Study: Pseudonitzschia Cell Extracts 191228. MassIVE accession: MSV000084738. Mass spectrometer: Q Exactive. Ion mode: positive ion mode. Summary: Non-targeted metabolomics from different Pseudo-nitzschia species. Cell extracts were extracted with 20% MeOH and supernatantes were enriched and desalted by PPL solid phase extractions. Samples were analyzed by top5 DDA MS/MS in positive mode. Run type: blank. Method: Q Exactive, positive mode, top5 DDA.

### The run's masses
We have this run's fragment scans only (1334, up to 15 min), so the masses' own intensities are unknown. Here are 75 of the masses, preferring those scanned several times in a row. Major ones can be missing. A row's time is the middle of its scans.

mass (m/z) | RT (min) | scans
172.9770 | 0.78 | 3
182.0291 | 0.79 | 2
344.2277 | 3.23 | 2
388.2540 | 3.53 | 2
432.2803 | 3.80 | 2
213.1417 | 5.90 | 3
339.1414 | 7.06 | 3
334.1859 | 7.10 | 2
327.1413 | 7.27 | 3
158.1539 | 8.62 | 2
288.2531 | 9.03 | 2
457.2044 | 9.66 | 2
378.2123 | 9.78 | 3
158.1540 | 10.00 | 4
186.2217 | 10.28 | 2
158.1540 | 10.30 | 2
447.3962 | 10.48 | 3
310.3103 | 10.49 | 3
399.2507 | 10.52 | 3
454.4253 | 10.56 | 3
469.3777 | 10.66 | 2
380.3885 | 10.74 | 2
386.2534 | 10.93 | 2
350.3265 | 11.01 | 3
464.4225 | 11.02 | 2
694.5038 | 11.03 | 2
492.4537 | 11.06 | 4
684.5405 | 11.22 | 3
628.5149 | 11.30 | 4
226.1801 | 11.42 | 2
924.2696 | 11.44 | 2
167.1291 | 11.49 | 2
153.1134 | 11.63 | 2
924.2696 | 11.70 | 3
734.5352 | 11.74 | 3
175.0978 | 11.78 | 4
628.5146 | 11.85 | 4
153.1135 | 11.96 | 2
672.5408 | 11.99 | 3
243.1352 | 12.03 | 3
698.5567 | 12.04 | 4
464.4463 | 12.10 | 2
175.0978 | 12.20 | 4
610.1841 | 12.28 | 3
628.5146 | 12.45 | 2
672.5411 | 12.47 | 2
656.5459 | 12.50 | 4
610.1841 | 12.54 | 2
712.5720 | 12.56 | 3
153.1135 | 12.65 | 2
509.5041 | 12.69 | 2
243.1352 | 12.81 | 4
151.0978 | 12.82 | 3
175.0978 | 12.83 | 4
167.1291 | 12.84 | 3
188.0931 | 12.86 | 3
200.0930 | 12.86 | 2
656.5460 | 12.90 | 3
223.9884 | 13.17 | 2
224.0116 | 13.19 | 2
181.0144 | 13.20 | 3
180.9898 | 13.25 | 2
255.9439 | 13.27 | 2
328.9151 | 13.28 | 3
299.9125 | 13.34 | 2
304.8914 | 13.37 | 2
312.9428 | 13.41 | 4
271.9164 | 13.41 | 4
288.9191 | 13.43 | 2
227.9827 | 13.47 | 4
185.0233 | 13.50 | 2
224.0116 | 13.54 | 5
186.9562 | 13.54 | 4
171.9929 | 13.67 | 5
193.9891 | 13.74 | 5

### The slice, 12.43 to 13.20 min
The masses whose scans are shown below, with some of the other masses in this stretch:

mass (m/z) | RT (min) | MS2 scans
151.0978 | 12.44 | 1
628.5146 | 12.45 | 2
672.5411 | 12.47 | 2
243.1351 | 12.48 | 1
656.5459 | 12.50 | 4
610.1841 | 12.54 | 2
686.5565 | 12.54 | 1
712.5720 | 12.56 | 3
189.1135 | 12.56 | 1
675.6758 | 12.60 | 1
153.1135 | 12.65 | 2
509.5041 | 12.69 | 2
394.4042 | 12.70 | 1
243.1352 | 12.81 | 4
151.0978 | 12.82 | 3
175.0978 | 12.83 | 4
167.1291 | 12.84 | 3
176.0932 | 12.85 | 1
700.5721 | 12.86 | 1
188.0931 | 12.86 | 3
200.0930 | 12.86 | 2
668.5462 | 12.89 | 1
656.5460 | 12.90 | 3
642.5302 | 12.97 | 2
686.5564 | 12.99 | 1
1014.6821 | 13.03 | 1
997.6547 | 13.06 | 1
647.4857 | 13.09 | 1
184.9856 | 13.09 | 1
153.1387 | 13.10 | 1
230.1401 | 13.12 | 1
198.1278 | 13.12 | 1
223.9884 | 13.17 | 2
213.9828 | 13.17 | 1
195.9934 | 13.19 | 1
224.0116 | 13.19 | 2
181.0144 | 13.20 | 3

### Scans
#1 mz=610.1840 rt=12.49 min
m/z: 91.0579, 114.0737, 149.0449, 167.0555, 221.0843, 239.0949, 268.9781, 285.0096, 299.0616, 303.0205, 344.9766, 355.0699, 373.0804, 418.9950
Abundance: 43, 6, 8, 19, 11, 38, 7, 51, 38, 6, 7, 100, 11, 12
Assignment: Reads as siloxane background ion.

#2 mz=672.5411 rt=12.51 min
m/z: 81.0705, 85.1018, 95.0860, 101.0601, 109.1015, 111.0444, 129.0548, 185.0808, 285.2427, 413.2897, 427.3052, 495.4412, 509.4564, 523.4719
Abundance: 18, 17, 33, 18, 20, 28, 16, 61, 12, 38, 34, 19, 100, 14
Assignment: Assigned product ions: 185.0808 C9H13O4+, 95.0860 C7H11+. Ion formula probably C38H74NO8+.

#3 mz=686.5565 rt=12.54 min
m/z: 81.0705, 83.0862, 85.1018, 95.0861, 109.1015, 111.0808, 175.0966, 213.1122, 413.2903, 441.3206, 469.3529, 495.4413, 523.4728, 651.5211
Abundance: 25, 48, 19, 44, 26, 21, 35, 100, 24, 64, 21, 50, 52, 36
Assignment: Neutral losses: H2O + NH3 to 651.5211. Assigned product ions: 523.4728 C33H63O4+, 213.1122 C11H17O4+. Ion formula probably C39H76NO8+.

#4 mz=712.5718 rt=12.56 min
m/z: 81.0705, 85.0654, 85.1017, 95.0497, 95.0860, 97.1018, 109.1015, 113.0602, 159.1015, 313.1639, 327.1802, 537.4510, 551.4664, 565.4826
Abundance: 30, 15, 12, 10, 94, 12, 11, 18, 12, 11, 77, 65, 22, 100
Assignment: Assigned product ions: 159.1015 C8H15O3+, 113.0602 C6H9O2+, 97.1018 C7H13+, 95.0860 C7H11+, 85.0654 C5H9O+, 81.0705 C6H9+. Ion formula probably C41H78NO8+.

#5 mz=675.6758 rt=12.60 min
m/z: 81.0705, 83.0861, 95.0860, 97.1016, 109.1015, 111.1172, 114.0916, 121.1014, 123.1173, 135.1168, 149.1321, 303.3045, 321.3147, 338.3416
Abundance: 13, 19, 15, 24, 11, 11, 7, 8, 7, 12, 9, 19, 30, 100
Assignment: Peaks explained: 97.1016 C7H13+, 83.0861 C6H11+. Composition C44H87N2O2+; not identified further.

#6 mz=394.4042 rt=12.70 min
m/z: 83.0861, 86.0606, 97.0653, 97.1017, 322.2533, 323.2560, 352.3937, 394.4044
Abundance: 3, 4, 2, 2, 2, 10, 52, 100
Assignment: Neutral losses: C2H2O to 352.3937. Assigned product ions: 97.0653 C6H9O+, 86.0606 C4H8NO+, 83.0861 C6H11+. Composition C26H52NO+; not identified further.

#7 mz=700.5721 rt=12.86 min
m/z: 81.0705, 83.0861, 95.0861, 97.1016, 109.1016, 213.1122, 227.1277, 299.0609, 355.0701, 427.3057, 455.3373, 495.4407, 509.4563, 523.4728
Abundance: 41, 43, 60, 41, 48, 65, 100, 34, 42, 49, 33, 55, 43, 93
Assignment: Assigned product ions: 523.4728 C33H63O4+, 427.3057 C24H43O6+, 227.1277 C12H19O4+, 213.1122 C11H17O4+, 109.1016 C8H13+, 95.0861 C7H11+. Ion formula probably C40H78NO8+.

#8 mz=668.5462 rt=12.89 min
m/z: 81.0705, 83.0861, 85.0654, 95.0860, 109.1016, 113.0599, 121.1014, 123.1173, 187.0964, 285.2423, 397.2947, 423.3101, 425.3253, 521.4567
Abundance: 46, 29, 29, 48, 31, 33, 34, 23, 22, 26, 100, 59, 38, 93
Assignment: Fragments: 521.4567 C33H61O4+, 121.1014 C9H13+, 113.0599 C6H9O2+, 109.1016 C8H13+, 95.0860 C7H11+, 81.0705 C6H9+. Ion formula probably C39H74NO7+.

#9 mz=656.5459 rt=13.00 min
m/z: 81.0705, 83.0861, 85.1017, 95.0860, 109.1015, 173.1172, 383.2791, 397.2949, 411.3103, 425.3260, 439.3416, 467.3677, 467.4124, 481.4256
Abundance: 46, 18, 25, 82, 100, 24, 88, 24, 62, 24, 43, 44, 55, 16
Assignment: Peaks explained: 467.4124 C29H55O4+, 109.1015 C8H13+, 95.0860 C7H11+, 81.0705 C6H9+. Ion formula probably C38H74NO7+.

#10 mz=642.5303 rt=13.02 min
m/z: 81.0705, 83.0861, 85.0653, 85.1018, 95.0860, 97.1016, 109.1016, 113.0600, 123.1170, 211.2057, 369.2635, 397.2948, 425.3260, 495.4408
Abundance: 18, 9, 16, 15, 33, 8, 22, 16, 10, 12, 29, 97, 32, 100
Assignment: Ion formula probably C37H72NO7+.

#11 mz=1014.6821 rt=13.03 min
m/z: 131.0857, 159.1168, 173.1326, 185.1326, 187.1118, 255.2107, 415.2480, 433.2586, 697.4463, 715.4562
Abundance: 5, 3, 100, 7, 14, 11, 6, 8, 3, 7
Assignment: Small ions: 173.1326 C13H17+, 131.0857 C10H11+.

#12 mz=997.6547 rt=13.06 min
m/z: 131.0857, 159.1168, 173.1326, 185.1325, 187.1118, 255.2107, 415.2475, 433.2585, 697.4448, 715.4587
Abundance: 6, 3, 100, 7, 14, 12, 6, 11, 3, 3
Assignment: Small ions: 173.1326 C13H17+, 131.0857 C10H11+.

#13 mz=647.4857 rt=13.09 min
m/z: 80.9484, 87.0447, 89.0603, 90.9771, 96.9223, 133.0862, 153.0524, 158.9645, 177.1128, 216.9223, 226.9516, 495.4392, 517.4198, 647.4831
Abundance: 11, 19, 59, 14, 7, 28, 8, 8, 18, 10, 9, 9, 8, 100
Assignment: Small ions: 133.0862 C6H13O3+, 89.0603 C4H9O2+, 87.0447 C4H7O2+. Possible markers: 133.0862 (polyethylene glycol unit), 89.0603 (polyethylene glycol unit).

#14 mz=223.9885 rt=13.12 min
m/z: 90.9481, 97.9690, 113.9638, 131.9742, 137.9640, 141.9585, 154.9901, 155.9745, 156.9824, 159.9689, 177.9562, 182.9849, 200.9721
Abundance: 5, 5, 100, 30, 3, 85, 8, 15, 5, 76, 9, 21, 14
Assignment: Reads as inorganic or metal-containing ion.

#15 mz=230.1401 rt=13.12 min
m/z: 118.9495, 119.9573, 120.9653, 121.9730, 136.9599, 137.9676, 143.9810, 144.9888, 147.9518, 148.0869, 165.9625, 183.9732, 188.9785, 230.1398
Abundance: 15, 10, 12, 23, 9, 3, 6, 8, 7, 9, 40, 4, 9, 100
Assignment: Ion formula probably C12H16N5+. The call may need more than this one scan.

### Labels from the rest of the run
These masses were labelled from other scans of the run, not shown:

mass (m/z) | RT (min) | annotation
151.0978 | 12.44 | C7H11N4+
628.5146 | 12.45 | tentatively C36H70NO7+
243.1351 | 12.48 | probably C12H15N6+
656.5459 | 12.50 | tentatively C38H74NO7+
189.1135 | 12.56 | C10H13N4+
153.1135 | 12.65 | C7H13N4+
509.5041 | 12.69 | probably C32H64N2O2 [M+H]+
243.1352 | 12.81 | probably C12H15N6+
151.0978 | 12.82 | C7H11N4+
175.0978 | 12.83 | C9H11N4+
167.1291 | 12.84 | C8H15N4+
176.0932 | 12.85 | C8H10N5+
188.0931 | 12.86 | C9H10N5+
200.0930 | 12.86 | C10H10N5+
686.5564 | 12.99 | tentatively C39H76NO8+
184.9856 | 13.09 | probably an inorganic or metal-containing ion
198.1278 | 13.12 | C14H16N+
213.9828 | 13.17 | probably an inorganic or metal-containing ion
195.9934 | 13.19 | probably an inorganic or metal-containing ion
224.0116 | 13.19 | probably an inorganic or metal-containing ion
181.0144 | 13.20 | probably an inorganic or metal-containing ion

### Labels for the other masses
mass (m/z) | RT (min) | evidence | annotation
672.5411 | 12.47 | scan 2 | tentatively C38H74NO8+
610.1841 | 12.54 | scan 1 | probably a siloxane background ion
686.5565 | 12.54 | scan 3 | tentatively C39H76NO8+
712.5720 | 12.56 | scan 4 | tentatively C41H78NO8+
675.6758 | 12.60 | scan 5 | probably C44H87N2O2+
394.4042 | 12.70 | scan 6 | probably C26H52NO+
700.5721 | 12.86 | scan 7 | tentatively C40H78NO8+
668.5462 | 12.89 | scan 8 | tentatively C39H74NO7+
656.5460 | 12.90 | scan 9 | tentatively C38H74NO7+
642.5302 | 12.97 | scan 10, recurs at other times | tentatively C37H72NO7+ (perhaps background, or a peak's tail)
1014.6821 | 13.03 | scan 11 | not assigned
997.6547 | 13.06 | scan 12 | not assigned
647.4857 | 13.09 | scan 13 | not assigned
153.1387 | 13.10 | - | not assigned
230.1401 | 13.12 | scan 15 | tentatively C12H16N5+
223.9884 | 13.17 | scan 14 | probably an inorganic or metal-containing ion